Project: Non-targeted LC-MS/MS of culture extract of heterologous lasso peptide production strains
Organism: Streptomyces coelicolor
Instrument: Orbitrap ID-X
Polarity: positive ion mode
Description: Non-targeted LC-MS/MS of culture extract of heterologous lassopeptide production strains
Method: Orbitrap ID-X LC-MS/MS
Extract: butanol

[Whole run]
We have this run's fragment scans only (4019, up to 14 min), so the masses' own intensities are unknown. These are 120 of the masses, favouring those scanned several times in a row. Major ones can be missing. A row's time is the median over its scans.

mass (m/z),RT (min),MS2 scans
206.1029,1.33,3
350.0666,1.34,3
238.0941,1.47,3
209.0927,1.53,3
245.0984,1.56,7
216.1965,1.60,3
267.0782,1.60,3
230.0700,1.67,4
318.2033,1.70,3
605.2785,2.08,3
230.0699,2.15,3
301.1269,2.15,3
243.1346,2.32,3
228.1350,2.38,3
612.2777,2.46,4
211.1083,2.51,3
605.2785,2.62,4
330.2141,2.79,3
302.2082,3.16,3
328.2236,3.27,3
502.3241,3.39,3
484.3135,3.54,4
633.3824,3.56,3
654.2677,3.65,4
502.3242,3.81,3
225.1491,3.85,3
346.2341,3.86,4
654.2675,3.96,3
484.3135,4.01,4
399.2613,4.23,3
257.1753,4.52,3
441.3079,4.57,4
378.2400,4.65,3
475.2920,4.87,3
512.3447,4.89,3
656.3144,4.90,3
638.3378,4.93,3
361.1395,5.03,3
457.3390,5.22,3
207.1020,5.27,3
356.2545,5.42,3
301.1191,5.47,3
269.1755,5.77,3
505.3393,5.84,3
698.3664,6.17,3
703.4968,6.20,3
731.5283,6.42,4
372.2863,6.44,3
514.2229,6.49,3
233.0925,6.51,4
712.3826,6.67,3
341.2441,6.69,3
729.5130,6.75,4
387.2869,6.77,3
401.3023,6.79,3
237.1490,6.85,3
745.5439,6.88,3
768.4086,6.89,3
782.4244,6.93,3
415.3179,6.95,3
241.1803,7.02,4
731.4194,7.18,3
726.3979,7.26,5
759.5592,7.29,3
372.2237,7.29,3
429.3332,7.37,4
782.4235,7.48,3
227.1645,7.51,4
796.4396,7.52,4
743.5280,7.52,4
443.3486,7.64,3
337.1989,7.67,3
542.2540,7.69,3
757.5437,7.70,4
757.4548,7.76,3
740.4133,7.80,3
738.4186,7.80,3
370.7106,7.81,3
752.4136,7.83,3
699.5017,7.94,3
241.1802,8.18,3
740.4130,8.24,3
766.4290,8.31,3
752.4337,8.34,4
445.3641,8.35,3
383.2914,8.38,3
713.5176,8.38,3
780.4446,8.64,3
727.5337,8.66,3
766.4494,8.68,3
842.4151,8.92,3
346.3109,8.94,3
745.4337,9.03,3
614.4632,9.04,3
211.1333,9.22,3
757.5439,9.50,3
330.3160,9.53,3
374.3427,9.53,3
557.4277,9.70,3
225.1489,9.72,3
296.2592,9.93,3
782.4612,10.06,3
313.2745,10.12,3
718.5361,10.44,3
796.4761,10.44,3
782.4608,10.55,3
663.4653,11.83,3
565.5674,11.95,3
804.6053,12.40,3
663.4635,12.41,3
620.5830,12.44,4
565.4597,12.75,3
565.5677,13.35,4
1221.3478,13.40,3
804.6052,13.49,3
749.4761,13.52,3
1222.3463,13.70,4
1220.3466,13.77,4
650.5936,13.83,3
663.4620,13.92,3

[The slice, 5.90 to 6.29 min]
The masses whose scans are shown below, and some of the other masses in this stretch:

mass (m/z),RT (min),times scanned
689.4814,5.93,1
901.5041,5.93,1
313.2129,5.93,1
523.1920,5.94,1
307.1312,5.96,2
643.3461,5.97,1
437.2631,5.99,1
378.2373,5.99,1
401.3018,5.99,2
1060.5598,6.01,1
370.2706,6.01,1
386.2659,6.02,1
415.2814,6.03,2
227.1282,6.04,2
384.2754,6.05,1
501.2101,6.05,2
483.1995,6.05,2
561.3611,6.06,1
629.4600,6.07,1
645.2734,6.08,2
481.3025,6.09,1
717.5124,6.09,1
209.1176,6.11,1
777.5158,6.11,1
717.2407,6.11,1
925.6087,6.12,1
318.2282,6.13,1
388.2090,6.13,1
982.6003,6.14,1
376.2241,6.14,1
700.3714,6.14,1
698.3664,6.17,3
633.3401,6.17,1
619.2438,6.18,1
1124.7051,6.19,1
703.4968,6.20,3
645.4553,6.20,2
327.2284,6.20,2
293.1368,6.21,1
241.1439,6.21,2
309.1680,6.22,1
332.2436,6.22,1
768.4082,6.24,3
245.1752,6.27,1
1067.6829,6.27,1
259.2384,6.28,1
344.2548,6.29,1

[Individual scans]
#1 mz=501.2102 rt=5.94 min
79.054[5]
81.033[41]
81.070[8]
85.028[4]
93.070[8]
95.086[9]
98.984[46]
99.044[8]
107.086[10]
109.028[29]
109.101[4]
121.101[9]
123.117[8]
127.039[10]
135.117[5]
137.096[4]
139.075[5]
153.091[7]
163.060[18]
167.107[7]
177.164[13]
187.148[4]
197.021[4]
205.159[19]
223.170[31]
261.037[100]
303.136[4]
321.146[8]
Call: Formula candidates: C20H38O12P+ 0.78; C25H34NaO9+ 0.19. The first would be C20H37O12P as [M+H]+. If C20H38O12P+: assigned ions: 321.146 C14H26O6P+, 261.037 C6H14O9P+, 223.170 C14H23O2+, 205.159 C14H21O+, 197.021 C5H10O6P+, 177.164 C13H21+, 167.107 C10H15O2+, 163.060 C6H11O5+, 153.091 C9H13O2+, 139.075 C8H11O2+, 135.117 C10H15+, 127.039 C6H7O3+, 123.117 C9H15+, 121.101 C9H13+, 109.101 C8H13+, 109.028 C6H5O2+, 107.086 C8H11+, 99.044 C5H7O2+, 98.984 H4O4P+, 95.086 C7H11+, 93.070 C7H9+, 85.028 C4H5O2+, 81.070 C6H9+, 81.033 C5H5O+, 79.054 C6H7+.

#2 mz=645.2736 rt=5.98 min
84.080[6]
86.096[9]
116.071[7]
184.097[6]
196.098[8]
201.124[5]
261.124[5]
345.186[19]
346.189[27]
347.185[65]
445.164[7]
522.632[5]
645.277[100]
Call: By mass alone: 116.071 C5H10NO2+, 86.096 C5H12N+, 84.080 C5H10N+.

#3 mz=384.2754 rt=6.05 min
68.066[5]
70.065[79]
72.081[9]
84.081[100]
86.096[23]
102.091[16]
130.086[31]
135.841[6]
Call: Ion formula probably C21H38NO5+. (p = 0.57).
Assigned peaks:
m/z 130.086 C6H12NO2+
m/z 102.091 C5H12NO+
m/z 86.096 C5H12N+
m/z 84.081 C5H10N+
m/z 72.081 C4H10N+
m/z 70.065 C4H8N+

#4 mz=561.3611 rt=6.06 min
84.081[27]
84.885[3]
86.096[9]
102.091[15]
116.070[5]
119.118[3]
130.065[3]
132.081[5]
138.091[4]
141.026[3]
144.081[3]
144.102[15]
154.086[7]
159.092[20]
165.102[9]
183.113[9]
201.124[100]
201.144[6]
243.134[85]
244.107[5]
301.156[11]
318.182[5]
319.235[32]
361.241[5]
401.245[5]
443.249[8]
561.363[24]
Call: deferoxamine, C25H48N6O8, [M+H]+, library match (level 2). SMILES CC(=O)N(O)CCCCCNC(=O)CCC(=O)N(O)CCCCCNC(=O)CCC(=O)N(O)CCCCCN. Compound class: Organic acids and derivatives > Carboxylic acids and derivatives.
Assigned peaks:
m/z 561.363 C25H49N6O8+ precursor
m/z 443.249 C20H35N4O7+
m/z 401.245 C23H33N2O4+
m/z 319.235 C14H31N4O4+ (*N(O)CCCCCNC(=O)CCC(=O)N(O)CCCCCN)
m/z 201.124 C9H17N2O3+
m/z 183.113 C9H15N2O2+
m/z 165.102 C9H13N2O+
m/z 154.086 C8H12NO2+
m/z 144.102 C7H14NO2+ (*CCCCCN(O)C(C)=O)
m/z 138.091 C8H12NO+
m/z 119.118 C5H15N2O+ (*N(O)CCCCCN)
m/z 102.091 C5H12NO+
m/z 86.096 C5H12N+ (*CCCCCN)
m/z 84.081 C5H10N+

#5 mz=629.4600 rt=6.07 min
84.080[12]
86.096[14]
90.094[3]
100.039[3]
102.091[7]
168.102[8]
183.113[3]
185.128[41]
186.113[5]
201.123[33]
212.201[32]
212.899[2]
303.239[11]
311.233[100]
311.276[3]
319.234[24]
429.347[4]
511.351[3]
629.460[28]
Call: By mass alone: 86.096 C5H12N+, 84.080 C5H10N+.

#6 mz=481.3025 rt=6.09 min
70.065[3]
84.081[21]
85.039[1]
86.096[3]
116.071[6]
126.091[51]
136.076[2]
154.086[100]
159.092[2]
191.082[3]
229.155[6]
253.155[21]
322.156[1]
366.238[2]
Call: The ion is C24H41N4O6+. (p = 0.97). Class: Polypeptides.
Assigned peaks:
m/z 253.155 C13H21N2O3+
m/z 229.155 C11H21N2O3+
m/z 154.086 C8H12NO2+
m/z 126.091 C7H12NO+
m/z 116.071 C5H10NO2+
m/z 84.081 C5H10N+

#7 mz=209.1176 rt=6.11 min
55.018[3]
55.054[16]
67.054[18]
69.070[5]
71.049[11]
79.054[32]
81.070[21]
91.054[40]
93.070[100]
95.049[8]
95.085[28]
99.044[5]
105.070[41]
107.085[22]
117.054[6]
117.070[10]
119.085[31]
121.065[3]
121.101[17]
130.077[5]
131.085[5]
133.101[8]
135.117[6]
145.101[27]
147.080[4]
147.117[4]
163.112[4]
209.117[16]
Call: The ion is C12H17O3+. (p = 0.99).
Assigned peaks:
m/z 209.117 C12H17O3+ precursor
m/z 147.117 C11H15+
m/z 147.080 C10H11O+
m/z 145.101 C11H13+
m/z 135.117 C10H15+
m/z 133.101 C10H13+
m/z 131.085 C10H11+
m/z 121.101 C9H13+
m/z 119.085 C9H11+
m/z 117.070 C9H9+
m/z 117.054 C5H9O3+
m/z 107.085 C8H11+
m/z 105.070 C8H9+
m/z 99.044 C5H7O2+
m/z 95.085 C7H11+
m/z 95.049 C6H7O+
m/z 93.070 C7H9+
m/z 91.054 C7H7+
m/z 81.070 C6H9+
m/z 79.054 C6H7+
m/z 71.049 C4H7O+
m/z 69.070 C5H9+
m/z 67.054 C5H7+
m/z 55.054 C4H7+

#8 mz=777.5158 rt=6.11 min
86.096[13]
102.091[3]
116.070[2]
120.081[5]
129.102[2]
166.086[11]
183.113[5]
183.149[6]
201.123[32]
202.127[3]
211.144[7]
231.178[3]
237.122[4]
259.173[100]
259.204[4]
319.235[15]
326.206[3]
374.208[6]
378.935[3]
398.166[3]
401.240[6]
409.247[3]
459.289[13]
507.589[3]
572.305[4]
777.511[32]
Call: By mass alone: 120.081 C8H10N+, 86.096 C5H12N+.

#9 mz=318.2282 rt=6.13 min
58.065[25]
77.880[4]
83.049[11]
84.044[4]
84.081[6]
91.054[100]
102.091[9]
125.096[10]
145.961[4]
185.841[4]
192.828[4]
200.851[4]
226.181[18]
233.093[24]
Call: Formula candidates: C16H32NO5+ 0.82. The first would be C16H31NO5 as [M+H]+. If C16H32NO5+: peaks explained: 226.181 C13H24NO2+, 125.096 C8H13O+, 102.091 C5H12NO+, 91.054 C7H7+, 84.081 C5H10N+, 84.044 C4H6NO+, 83.049 C5H7O+, 58.065 C3H8N+.

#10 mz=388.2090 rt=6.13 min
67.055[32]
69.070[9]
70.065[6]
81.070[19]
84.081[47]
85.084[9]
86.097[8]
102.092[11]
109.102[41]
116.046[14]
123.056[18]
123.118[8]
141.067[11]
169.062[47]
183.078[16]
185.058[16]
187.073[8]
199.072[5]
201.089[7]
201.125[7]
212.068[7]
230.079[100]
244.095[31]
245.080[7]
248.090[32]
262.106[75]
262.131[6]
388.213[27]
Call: By mass alone: 109.102 C8H13+, 102.092 C5H12NO+, 86.097 C5H12N+, 84.081 C5H10N+, 81.070 C6H9+, 70.065 C4H8N+, 69.070 C5H9+, 67.055 C5H7+. Often a marker: 84.081 (lysine or pipecolate immonium); isomers are possible.

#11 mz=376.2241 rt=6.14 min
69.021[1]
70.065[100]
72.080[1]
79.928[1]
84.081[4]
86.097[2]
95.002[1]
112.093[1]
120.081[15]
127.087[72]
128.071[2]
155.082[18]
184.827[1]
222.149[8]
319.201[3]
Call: Ion formula probably C20H30N3O4+. A better scan would help confirm this. (p = 0.85).
Assigned peaks:
m/z 222.149 C13H20NO2+
m/z 155.082 C7H11N2O2+
m/z 127.087 C6H11N2O+
m/z 120.081 C8H10N+
m/z 70.065 C4H8N+

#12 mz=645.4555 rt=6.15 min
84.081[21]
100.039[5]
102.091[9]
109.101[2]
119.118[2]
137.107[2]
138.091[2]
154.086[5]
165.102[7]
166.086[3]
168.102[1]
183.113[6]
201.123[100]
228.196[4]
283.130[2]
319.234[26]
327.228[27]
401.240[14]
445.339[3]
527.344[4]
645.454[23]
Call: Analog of deferoxamine (CC(=O)N(O)CCCCCNC(=O)CCC(=O)N(O)CCCCCNC(=O)CCC(=O)N(O)CCCCCN); mass difference +84.0939, +C6H12. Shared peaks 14, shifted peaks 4. That gives C31H60N6O8 ([M+H]+). The link is tentative.
Assigned peaks:
m/z 645.454 C31H61N6O8+ precursor
m/z 527.344 C26H47N4O7+
m/z 445.339 C22H45N4O5+
m/z 401.240 C18H33N4O6+
m/z 319.234 C14H31N4O4+
m/z 228.196 C13H26NO2+
m/z 201.123 C9H17N2O3+
m/z 183.113 C9H15N2O2+
m/z 168.102 C9H14NO2+
m/z 166.086 C9H12NO2+
m/z 165.102 C9H13N2O+
m/z 154.086 C8H12NO2+
m/z 138.091 C8H12NO+
m/z 137.107 C8H13N2+
m/z 119.118 C5H15N2O+
m/z 102.091 C5H12NO+
m/z 100.039 C4H6NO2+

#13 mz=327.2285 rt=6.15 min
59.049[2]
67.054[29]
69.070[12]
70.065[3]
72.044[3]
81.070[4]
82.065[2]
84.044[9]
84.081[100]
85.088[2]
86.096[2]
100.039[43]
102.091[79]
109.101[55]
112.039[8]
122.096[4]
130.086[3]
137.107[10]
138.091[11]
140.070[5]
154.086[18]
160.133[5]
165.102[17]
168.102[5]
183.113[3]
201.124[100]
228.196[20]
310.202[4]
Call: The ion is C17H31N2O4+. (p = 0.99).
Assigned peaks:
m/z 310.202 C17H28NO4+
m/z 228.196 C13H26NO2+
m/z 201.124 C9H17N2O3+
m/z 168.102 C9H14NO2+
m/z 165.102 C9H13N2O+
m/z 160.133 C8H18NO2+
m/z 154.086 C8H12NO2+
m/z 140.070 C7H10NO2+
m/z 138.091 C8H12NO+
m/z 137.107 C8H13N2+
m/z 112.039 C5H6NO2+
m/z 109.101 C8H13+
m/z 102.091 C5H12NO+
m/z 100.039 C4H6NO2+
m/z 84.081 C5H10N+
m/z 84.044 C4H6NO+
m/z 81.070 C6H9+
m/z 69.070 C5H9+
m/z 67.054 C5H7+

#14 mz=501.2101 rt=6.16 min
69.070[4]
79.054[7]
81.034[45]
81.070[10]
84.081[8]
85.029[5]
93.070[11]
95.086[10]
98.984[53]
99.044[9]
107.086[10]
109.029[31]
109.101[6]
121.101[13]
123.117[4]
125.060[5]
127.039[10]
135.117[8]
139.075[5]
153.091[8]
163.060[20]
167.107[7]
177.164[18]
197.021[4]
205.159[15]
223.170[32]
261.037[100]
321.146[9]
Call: Formula candidates: C20H38O12P+ 0.77; C25H34NaO9+ 0.20. The first would be C20H37O12P as [M+H]+. If C20H38O12P+: assigned ions: 321.146 C14H26O6P+, 261.037 C6H14O9P+, 223.170 C14H23O2+, 205.159 C14H21O+, 197.021 C5H10O6P+, 177.164 C13H21+, 167.107 C10H15O2+, 163.060 C6H11O5+, 153.091 C9H13O2+, 139.075 C8H11O2+, 135.117 C10H15+, 127.039 C6H7O3+, 125.060 C7H9O2+, 123.117 C9H15+, 121.101 C9H13+, 109.101 C8H13+, 109.029 C6H5O2+, 107.086 C8H11+, 99.044 C5H7O2+, 98.984 H4O4P+, 95.086 C7H11+, 93.070 C7H9+, 85.029 C4H5O2+, 81.070 C6H9+, 81.034 C5H5O+, 79.054 C6H7+, 69.070 C5H9+.

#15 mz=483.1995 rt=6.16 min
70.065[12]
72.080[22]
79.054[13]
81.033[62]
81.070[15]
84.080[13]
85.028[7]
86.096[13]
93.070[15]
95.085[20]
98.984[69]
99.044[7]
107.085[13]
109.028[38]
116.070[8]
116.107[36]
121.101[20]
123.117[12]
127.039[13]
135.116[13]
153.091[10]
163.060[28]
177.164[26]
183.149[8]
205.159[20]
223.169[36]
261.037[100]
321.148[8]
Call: By mass alone: 135.116 C10H15+, 123.117 C9H15+, 121.101 C9H13+, 116.070 C5H10NO2+, 107.085 C8H11+, 99.044 C5H7O2+, 95.085 C7H11+, 93.070 C7H9+, 86.096 C5H12N+, 85.028 C4H5O2+, 84.080 C5H10N+, 81.070 C6H9+, 79.054 C6H7+, 72.080 C4H10N+, 70.065 C4H8N+.

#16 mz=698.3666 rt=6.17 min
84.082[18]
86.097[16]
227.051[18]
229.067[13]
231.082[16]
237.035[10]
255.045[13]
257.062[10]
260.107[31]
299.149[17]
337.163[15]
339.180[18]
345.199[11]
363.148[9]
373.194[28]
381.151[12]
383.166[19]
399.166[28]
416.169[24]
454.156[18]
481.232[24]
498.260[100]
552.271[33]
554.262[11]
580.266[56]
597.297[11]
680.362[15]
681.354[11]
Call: Formula candidates: C37H52N3O10+ 0.09.

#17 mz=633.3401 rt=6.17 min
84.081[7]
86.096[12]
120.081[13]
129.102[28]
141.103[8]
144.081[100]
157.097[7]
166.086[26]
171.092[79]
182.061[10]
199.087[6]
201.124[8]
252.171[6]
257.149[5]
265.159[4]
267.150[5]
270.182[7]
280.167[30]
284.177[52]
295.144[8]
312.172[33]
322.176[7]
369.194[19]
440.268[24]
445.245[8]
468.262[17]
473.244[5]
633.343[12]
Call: By mass alone: 171.092 C11H11N2+, 157.097 C7H13N2O2+, 144.081 C10H10N+, 141.103 C7H13N2O+, 129.102 C6H13N2O+, 120.081 C8H10N+, 86.096 C5H12N+, 84.081 C5H10N+. Formula candidates: C33H49N2O10+ 0.10.

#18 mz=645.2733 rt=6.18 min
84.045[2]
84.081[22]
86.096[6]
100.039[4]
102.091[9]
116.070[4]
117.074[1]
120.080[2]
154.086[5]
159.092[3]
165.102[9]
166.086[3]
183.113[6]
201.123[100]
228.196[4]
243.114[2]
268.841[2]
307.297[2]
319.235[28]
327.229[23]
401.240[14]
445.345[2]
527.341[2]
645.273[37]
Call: By mass alone: 86.096 C5H12N+, 84.081 C5H10N+. Often a marker: 84.081 (lysine or pipecolate immonium); isomers are possible. Formula candidates: C25H45N2O17+ 0.16.

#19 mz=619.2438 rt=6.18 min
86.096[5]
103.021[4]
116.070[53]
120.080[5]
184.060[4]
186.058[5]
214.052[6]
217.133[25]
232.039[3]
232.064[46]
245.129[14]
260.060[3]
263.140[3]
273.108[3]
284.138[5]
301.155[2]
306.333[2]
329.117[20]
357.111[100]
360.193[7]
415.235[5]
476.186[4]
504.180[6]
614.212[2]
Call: Ion formula probably C29H39N4O9S+. (p = 0.69).
Assigned peaks:
m/z 504.180 C24H30N3O7S+
m/z 415.235 C22H31N4O4+
m/z 360.193 C19H26N3O4+
m/z 357.111 C15H21N2O6S+
m/z 284.138 C16H18N3O2+
m/z 245.129 C14H17N2O2+
m/z 232.064 C9H14NO4S+
m/z 217.133 C13H17N2O+
m/z 186.058 C8H12NO2S+
m/z 184.060 C8H10NO4+
m/z 120.080 C8H10N+
m/z 116.070 C5H10NO2+
m/z 86.096 C5H12N+

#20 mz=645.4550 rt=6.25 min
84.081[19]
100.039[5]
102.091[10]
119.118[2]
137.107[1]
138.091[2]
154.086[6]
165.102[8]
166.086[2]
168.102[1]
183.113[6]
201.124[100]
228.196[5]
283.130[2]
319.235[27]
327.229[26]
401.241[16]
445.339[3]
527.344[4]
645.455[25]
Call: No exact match. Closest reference: deferoxamine, CC(=O)N(O)CCCCCNC(=O)CCC(=O)N(O)CCCCCNC(=O)CCC(=O)N(O)CCCCCN ([M+H]+ 561.3606), shifted by +84.0939 (+C6H12). 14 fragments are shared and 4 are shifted. That gives C31H60N6O8 ([M+H]+). The scaffold is a hypothesis.
Assigned peaks:
m/z 645.455 C31H61N6O8+ precursor
m/z 527.344 C26H47N4O7+
m/z 445.339 C22H45N4O5+
m/z 319.235 C14H31N4O4+
m/z 228.196 C13H26NO2+
m/z 201.124 C9H17N2O3+
m/z 183.113 C9H15N2O2+
m/z 168.102 C9H14NO2+
m/z 166.086 C9H12NO2+
m/z 165.102 C9H13N2O+
m/z 154.086 C8H12NO2+
m/z 138.091 C8H12NO+
m/z 137.107 C8H13N2+
m/z 119.118 C5H15N2O+
m/z 102.091 C5H12NO+
m/z 100.039 C4H6NO2+

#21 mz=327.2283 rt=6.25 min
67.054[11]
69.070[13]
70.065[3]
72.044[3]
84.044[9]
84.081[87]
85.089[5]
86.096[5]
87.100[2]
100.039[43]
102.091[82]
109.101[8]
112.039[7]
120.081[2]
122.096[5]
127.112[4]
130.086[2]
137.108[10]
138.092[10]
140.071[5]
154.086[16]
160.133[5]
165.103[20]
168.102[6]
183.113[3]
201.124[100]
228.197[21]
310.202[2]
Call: The ion is C17H31N2O4+. (p = 0.99).
Assigned peaks:
m/z 228.197 C13H26NO2+
m/z 201.124 C9H17N2O3+
m/z 168.102 C9H14NO2+
m/z 165.103 C9H13N2O+
m/z 160.133 C8H18NO2+
m/z 154.086 C8H12NO2+
m/z 140.071 C7H10NO2+
m/z 138.092 C8H12NO+
m/z 137.108 C8H13N2+
m/z 122.096 C8H12N+
m/z 112.039 C5H6NO2+
m/z 109.101 C8H13+
m/z 102.091 C5H12NO+
m/z 100.039 C4H6NO2+
m/z 86.096 C5H12N+
m/z 84.081 C5H10N+
m/z 84.044 C4H6NO+
m/z 69.070 C5H9+
m/z 67.054 C5H7+

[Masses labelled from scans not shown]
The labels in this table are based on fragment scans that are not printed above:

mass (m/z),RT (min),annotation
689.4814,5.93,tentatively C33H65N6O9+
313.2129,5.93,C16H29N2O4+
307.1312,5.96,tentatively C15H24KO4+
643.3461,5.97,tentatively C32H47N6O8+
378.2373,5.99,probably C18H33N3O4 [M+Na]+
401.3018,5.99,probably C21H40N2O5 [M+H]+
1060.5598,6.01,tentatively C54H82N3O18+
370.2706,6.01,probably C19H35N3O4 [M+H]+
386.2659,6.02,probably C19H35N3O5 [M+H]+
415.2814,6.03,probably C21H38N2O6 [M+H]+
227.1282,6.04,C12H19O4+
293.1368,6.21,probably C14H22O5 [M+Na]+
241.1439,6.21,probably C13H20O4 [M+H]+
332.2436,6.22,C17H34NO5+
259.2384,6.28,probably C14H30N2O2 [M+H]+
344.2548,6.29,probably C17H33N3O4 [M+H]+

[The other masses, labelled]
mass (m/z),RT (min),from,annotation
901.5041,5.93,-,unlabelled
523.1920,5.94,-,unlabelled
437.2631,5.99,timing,probably [M+Na]+ of the molecule that gives 415.2814 (C21H38N2O6)
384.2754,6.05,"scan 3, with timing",probably [M+H-NH3]+ of the molecule that gives 401.3018 (C21H40N2O5)
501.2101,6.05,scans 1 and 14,unlabelled
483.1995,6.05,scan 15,unlabelled
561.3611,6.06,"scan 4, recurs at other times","putatively deferoxamine, C25H48N6O8 [M+H]+ (perhaps background, or a peak's tail)"
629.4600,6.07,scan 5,unlabelled
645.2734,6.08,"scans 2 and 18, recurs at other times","unlabelled (perhaps background, or a peak's tail)"
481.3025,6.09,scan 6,C24H41N4O6+
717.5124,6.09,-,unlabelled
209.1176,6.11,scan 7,C12H17O3+
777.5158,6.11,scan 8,unlabelled
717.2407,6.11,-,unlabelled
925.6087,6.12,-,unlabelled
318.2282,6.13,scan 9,unlabelled
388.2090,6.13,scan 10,unlabelled
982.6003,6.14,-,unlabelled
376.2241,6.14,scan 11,tentatively C20H30N3O4+
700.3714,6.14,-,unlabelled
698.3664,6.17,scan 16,unlabelled
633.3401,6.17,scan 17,unlabelled
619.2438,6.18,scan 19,tentatively C29H39N4O9S+
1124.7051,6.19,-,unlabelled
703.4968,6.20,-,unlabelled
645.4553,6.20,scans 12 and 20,probably C31H60N6O8 [M+H]+
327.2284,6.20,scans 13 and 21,C17H31N2O4+
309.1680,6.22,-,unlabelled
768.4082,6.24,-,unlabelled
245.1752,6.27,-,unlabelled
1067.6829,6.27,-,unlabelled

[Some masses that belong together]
- At 5.99 min, 2 masses probably come from one molecule, C21H40N2O5: 401.3018 [M+H]+ and 384.2754 [M+H-NH3]+.
- At 6.03 min, 2 masses probably come from one molecule, C21H38N2O6: 415.2814 [M+H]+ and 437.2631 [M+Na]+.